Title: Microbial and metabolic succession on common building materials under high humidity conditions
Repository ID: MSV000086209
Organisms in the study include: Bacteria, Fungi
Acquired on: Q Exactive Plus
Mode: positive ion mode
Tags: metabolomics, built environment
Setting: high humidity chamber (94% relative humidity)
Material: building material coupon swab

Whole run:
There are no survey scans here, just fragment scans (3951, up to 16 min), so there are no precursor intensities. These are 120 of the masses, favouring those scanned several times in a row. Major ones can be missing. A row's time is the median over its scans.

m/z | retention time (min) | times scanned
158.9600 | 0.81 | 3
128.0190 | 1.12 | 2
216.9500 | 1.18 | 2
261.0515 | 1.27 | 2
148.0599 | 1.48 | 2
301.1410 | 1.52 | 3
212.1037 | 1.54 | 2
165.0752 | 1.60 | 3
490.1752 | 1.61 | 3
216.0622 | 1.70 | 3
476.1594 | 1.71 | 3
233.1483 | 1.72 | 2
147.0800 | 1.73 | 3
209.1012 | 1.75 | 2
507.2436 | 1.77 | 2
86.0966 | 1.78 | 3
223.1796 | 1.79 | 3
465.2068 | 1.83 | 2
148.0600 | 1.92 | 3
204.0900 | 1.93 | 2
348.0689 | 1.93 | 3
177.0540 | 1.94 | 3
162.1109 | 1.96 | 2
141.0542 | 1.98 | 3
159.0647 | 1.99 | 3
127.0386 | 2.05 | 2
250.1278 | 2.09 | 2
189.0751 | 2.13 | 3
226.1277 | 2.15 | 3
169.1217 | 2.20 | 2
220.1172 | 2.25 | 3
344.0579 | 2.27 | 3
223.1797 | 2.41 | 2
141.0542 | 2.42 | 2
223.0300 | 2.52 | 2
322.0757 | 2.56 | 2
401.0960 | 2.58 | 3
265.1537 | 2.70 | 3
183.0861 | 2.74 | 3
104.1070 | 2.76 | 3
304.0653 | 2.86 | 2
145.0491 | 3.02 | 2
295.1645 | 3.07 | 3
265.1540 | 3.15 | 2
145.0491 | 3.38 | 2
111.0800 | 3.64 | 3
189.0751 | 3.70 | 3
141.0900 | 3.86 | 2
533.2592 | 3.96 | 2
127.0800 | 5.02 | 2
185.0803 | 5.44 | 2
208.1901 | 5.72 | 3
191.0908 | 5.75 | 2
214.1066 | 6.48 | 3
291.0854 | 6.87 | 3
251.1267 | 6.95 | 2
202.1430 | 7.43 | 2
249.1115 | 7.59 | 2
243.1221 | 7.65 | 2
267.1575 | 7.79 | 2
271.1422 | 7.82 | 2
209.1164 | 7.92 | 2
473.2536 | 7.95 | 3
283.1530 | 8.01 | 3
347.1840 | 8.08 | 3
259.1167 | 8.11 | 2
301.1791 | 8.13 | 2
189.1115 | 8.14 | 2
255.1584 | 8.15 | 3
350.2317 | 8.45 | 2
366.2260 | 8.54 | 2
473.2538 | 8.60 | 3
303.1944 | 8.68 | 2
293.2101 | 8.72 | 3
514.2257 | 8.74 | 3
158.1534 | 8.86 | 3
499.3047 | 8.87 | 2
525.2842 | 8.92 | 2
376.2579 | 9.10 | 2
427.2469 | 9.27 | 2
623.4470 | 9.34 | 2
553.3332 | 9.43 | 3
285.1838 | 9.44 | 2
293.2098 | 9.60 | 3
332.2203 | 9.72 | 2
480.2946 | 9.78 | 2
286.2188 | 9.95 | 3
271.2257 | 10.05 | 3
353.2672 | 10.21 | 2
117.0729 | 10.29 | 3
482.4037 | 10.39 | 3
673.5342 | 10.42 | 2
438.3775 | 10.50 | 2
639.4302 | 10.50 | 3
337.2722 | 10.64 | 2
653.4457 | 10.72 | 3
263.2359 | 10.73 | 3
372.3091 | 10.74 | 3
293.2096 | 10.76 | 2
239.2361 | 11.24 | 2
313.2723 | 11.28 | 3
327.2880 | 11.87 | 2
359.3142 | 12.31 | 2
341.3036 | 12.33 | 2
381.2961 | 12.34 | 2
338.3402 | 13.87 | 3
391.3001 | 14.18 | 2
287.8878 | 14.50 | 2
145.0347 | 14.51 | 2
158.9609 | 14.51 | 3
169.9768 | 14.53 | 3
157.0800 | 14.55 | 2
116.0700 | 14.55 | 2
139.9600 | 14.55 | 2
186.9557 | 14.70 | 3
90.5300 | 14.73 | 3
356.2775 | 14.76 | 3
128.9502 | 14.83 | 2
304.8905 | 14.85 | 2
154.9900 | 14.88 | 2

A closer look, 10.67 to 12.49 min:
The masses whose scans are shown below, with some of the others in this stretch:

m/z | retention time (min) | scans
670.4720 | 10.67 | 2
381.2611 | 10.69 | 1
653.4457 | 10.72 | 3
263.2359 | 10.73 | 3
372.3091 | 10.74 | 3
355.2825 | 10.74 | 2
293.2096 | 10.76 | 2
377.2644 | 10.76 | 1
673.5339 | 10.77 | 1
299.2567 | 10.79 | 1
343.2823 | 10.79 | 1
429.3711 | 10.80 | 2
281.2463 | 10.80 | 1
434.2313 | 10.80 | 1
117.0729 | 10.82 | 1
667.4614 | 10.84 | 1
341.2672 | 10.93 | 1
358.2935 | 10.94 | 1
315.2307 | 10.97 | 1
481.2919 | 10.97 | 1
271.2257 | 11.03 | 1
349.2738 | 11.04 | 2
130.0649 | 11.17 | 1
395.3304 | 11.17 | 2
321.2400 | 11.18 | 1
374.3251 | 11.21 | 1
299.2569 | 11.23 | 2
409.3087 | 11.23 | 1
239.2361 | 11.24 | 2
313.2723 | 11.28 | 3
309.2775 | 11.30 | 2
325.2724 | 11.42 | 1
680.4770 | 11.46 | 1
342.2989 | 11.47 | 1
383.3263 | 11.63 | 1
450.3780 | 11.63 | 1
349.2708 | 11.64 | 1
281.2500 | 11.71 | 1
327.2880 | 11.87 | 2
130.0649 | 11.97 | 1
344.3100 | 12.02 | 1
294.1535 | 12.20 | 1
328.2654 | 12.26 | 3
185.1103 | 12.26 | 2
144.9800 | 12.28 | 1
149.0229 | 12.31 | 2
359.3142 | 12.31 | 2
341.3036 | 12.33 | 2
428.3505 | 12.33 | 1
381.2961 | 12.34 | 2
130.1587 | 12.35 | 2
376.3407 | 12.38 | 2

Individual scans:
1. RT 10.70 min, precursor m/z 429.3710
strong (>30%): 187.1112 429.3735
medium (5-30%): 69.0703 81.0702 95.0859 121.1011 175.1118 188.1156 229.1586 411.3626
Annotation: Composition C29H49O2+; not identified further. Confidence 0.99.
Peaks:
- 69.0703 = C5H9+
- 81.0702 = C6H9+
- 95.0859 = C7H11+
- 121.1011 = C9H13+
- 175.1118 = C12H15O+
- 187.1112 = C13H15O+
- 229.1586 = C16H21O+
- 411.3626 = C29H47O+ (H2O lost)
- 429.3735 = C29H49O2+ precursor

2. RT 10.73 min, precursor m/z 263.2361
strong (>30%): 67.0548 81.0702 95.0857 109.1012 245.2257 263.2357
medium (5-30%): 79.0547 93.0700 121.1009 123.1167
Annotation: Composition C18H31O+; not identified further. Confidence 1.00. Class: Fatty Acyls.
Peaks:
- 67.0548 = C5H7+ (C13H24O lost)
- 79.0547 = C6H7+ (C12H24O lost)
- 81.0702 = C6H9+ (C12H22O lost)
- 93.0700 = C7H9+ (C11H22O lost)
- 95.0857 = C7H11+ (C11H20O lost)
- 109.1012 = C8H13+ (C10H18O lost)
- 121.1009 = C9H13+ (C9H18O lost)
- 123.1167 = C9H15+ (C9H16O lost)
- 245.2257 = C18H29+ (H2O lost)
- 263.2357 = C18H31O+ precursor

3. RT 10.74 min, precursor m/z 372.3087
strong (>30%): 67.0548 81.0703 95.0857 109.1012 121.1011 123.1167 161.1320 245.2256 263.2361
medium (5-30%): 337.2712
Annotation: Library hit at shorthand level: MG 18:2 | C21H38O4 | [M+NH4]+. The chain is known only by its carbons and double bonds.
Peaks:
- 81.0703 = C6H9+
- 95.0857 = C7H11+
- 109.1012 = C8H13+
- 121.1011 = C9H13+
- 123.1167 = C9H15+
- 161.1320 = C12H17+
- 245.2256 = C18H29+
- 263.2361 = C18H31O+

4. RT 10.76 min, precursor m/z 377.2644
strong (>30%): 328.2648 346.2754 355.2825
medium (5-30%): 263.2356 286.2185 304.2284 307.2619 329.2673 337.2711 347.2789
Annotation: Appears at about the same time as scan 3, and together they fit one molecule, C21H38O4, as [M+NH4]+ there and [M+Na]+ here. That would make the ion C21H38NaO4+.

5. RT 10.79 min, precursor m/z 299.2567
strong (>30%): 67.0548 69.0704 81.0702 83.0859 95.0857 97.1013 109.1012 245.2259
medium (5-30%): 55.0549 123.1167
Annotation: Composition C18H35O3+; not identified further. Confidence 1.00.
Peaks:
- 55.0549 = C4H7+
- 67.0548 = C5H7+
- 69.0704 = C5H9+
- 81.0702 = C6H9+
- 83.0859 = C6H11+
- 95.0857 = C7H11+
- 97.1013 = C7H13+
- 109.1012 = C8H13+ (C10H22O3 lost)
- 123.1167 = C9H15+ (C9H20O3 lost)
- 245.2259 = C18H29+ (3 H2O lost)

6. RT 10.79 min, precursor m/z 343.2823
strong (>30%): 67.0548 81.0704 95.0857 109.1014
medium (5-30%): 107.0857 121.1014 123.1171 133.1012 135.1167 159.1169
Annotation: Likely formula C20H38O4 ([M+H]+, ion C20H39O4+). Confidence 0.72.
Peaks:
- 67.0548 = C5H7+
- 81.0704 = C6H9+
- 95.0857 = C7H11+
- 107.0857 = C8H11+
- 109.1014 = C8H13+
- 121.1014 = C9H13+
- 123.1171 = C9H15+
- 133.1012 = C10H13+
- 135.1167 = C10H15+
- 159.1169 = C12H15+

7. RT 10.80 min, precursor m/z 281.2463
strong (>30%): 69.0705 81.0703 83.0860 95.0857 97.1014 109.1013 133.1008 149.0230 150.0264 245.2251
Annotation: Composition C18H33O2+; not identified further. Confidence 1.00.
Peaks:
- 69.0705 = C5H9+
- 81.0703 = C6H9+
- 83.0860 = C6H11+ (C12H22O2 lost)
- 95.0857 = C7H11+ (C11H22O2 lost)
- 97.1014 = C7H13+ (C11H20O2 lost)
- 109.1013 = C8H13+ (C10H20O2 lost)
- 133.1008 = C10H13+

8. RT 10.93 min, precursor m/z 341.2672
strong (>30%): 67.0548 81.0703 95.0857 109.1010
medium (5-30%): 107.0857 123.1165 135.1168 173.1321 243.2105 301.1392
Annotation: Composition C20H37O4+; not identified further. Confidence 1.00.
Peaks:
- 67.0548 = C5H7+
- 81.0703 = C6H9+
- 95.0857 = C7H11+
- 107.0857 = C8H11+
- 109.1010 = C8H13+
- 123.1165 = C9H15+
- 135.1168 = C10H15+
- 173.1321 = C13H17+
- 243.2105 = C18H27+

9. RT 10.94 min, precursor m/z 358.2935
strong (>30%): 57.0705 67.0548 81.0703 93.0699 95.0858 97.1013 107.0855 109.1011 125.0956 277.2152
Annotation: Likely formula C20H36O4 ([M+NH4]+, ion C20H40NO4+). Confidence 0.75.
Peaks:
- 57.0705 = C4H9+
- 67.0548 = C5H7+
- 81.0703 = C6H9+
- 93.0699 = C7H9+
- 95.0858 = C7H11+
- 97.1013 = C7H13+
- 107.0855 = C8H11+
- 109.1011 = C8H13+
- 125.0956 = C8H13O+
- 277.2152 = C18H29O2+

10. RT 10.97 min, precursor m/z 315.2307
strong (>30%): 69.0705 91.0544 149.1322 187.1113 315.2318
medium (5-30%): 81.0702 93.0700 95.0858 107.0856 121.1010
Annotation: Composition C21H31O2+; not identified further. Confidence 0.99.
Peaks:
- 69.0705 = C5H9+
- 81.0702 = C6H9+
- 91.0544 = C7H7+
- 93.0700 = C7H9+
- 95.0858 = C7H11+
- 107.0856 = C8H11+
- 121.1010 = C9H13+ (C12H18O2 lost)
- 149.1322 = C11H17+ (C10H14O2 lost)
- 187.1113 = C13H15O+ (C8H16O lost)
- 315.2318 = C21H31O2+ precursor

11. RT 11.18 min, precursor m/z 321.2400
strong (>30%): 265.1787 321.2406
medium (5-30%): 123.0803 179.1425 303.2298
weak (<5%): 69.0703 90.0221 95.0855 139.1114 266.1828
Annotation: Composition C20H33O3+; not identified further. Confidence 1.00.
Peaks:
- 69.0703 = C5H9+
- 95.0855 = C7H11+
- 123.0803 = C8H11O+ (C12H22O2 lost)
- 139.1114 = C9H15O+ (C11H18O2 lost)
- 179.1425 = C12H19O+ (C8H14O2 lost)
- 265.1787 = C16H25O3+ (C4H8 lost)
- 321.2406 = C20H33O3+ precursor

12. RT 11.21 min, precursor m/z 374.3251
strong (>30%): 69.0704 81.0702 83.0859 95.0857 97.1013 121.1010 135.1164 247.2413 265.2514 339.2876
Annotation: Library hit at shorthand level: MG 18:1 | C21H40O4 | [M+NH4]+. Double-bond position and branching are not determined.
Peaks:
- 81.0702 = C6H9+
- 83.0859 = C6H11+
- 95.0857 = C7H11+
- 97.1013 = C7H13+
- 121.1010 = C9H13+
- 135.1164 = C10H15+
- 247.2413 = C18H31+
- 265.2514 = C18H33O+

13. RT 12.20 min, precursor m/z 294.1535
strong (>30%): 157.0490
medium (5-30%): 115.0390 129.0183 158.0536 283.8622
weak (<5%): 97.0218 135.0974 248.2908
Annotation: Likely Triethyl citrate, CCOC(=O)CC(O)(CC(=O)OCC)C(=O)OCC (C12H20O7, [M+NH4]+). Confidence 0.86.
Structure candidates for C12H20O7 [M+NH4]+, most likely first:
- Triethyl citrate, CCOC(=O)CC(O)(CC(=O)OCC)C(=O)OCC (0.86)
- not listed (0.14)
Peaks:
- 115.0390 = C5H7O3+ (C7H17NO4 lost)
- 129.0183 = C5H5O4+
- 157.0490 = C7H9O4+

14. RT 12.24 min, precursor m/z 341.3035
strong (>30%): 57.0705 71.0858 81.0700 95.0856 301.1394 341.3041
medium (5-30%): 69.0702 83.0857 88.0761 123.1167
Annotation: Probably MG 18:0, C21H42O4, as [M+H-H2O]+. Confidence 0.77.
Peaks:
- 57.0705 = C4H9+
- 69.0702 = C5H9+
- 71.0858 = C5H11+
- 81.0700 = C6H9+
- 83.0857 = C6H11+
- 95.0856 = C7H11+
- 123.1167 = C9H15+
- 341.3041 = C21H41O3+ precursor

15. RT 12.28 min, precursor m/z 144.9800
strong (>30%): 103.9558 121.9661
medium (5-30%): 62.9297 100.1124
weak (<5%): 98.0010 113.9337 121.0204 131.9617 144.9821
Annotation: Likely inorganic or metal-containing ion. Confidence 0.80.

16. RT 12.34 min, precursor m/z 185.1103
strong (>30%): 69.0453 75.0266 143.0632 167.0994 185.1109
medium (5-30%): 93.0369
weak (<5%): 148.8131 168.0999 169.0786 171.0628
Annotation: Mass differences fit H2O to 167.0994, C3H6 to 143.0632. Low-mass fragments fit 69.0453 C3H5N2+.

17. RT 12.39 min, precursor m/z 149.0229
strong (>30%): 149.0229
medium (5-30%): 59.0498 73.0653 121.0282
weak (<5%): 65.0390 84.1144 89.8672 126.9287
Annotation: Composition C8H5O3+; not identified further. This scan alone may not settle the call.

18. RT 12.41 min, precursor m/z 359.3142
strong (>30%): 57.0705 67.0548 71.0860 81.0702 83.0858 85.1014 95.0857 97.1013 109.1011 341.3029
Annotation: Appears at about the same time as scan 14, and together they fit one molecule, C21H42O4, as [M+H-H2O]+ there and [M+H]+ here. Lipid MG 18:0 (C21H42O4, [M+H]+), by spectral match. Branching and the place of the chain on the backbone are not determined.
Peaks:
- 57.0705 = C4H9+
- 67.0548 = C5H7+
- 71.0860 = C5H11+
- 81.0702 = C6H9+
- 83.0858 = C6H11+
- 85.1014 = C6H13+
- 95.0857 = C7H11+
- 97.1013 = C7H13+
- 109.1011 = C8H13+

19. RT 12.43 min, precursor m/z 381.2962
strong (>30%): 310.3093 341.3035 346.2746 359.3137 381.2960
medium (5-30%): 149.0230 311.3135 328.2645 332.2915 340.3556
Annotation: Tentative composition C21H42NaO4+. This ion alone may not settle the call.

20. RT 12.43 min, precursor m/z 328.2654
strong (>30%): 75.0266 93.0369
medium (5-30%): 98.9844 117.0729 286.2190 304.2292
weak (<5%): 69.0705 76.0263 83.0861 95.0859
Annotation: Formula candidates: C19H38NOS+, score 0.45.

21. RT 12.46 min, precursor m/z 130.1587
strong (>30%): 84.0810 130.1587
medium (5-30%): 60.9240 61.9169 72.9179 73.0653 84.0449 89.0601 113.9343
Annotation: Tentative composition C8H20N+.

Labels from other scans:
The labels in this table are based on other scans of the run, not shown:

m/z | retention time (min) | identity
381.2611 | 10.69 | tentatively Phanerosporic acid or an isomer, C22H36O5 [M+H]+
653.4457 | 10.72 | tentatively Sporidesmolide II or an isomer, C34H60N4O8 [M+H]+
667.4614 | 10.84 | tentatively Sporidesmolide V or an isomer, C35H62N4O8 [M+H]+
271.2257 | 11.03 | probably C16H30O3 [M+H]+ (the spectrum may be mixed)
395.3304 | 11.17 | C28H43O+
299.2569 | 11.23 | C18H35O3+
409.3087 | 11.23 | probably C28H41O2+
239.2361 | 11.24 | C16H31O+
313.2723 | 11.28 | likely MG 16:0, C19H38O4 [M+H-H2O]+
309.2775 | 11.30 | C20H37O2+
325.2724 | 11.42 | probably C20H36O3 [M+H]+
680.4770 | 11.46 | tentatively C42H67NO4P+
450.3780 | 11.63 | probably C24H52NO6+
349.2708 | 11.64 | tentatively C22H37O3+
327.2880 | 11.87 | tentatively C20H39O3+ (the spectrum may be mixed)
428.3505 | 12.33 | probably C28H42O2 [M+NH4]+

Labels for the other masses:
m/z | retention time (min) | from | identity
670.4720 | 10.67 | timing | probably [M+NH4]+ of the molecule that gives 653.4457 (tentatively Sporidesmolide II or an isomer)
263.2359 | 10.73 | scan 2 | C18H31O+
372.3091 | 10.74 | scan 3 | putatively MG 18:2, C21H38O4 [M+NH4]+
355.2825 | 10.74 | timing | probably [M+H]+ of the molecule that gives 372.3091 (putatively MG 18:2)
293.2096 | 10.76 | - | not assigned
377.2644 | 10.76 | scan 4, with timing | probably [M+Na]+ of the molecule that gives 372.3091 (putatively MG 18:2)
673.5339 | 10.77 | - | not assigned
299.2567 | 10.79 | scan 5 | C18H35O3+
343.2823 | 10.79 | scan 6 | probably C20H38O4 [M+H]+
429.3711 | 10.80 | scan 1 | C29H49O2+
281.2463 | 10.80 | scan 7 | C18H33O2+
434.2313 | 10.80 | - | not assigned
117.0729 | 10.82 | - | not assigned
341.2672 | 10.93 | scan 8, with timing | probably [M+H]+ of the molecule that gives 358.2935 (C20H36O4)
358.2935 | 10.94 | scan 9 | probably C20H36O4 [M+NH4]+
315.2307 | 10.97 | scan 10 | C21H31O2+
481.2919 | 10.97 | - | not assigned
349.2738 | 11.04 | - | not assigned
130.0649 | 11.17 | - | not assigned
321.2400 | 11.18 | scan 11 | C20H33O3+
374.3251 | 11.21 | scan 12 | putatively MG 18:1, C21H40O4 [M+NH4]+
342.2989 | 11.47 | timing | probably [M+NH4]+ of the molecule that gives 325.2724 (C20H36O3)
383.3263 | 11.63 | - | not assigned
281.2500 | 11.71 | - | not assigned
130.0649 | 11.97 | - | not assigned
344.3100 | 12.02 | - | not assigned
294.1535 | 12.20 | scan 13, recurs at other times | likely Triethyl citrate, C12H20O7 [M+NH4]+, usually a lab contaminant (perhaps background, or a peak's tail)
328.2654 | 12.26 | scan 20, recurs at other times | not assigned (perhaps background, or a peak's tail)
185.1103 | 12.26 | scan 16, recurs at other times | not assigned (perhaps background, or a peak's tail)
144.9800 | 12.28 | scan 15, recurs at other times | probably an inorganic or metal-containing ion (perhaps background, or a peak's tail)
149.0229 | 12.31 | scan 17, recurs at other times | probably C8H5O3+ (perhaps background, or a peak's tail)
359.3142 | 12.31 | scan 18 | putatively MG 18:0, C21H42O4 [M+H]+
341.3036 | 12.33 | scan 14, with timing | probably [M+H-H2O]+ of the molecule that gives 359.3142 (putatively MG 18:0)
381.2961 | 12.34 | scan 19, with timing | probably [M+Na]+ of the molecule that gives 359.3142 (putatively MG 18:0)
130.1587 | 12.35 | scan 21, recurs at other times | tentatively C8H20N+ (perhaps background, or a peak's tail)
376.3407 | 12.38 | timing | probably [M+NH4]+ of the molecule that gives 359.3142 (putatively MG 18:0)

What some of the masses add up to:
- At 10.72 min, 2 masses probably come from one molecule, tentatively Sporidesmolide II or an isomer (C34H60N4O8): 653.4457 [M+H]+ and 670.4720 [M+NH4]+.
- At 10.74 min, 3 masses probably come from one molecule, putatively MG 18:2 (C21H38O4): 372.3091 [M+NH4]+, 355.2825 [M+H]+ and 377.2644 [M+Na]+.
- At 10.94 min, 2 masses probably come from one molecule, C20H36O4: 358.2935 [M+NH4]+ and 341.2672 [M+H]+.
- At 11.42 min, 2 masses probably come from one molecule, C20H36O3: 325.2724 [M+H]+ and 342.2989 [M+NH4]+.
- At 12.31 min, 4 masses probably come from one molecule, putatively MG 18:0 (C21H42O4): 359.3142 [M+H]+, 381.2961 [M+Na]+, 376.3407 [M+NH4]+ and 341.3036 [M+H-H2O]+.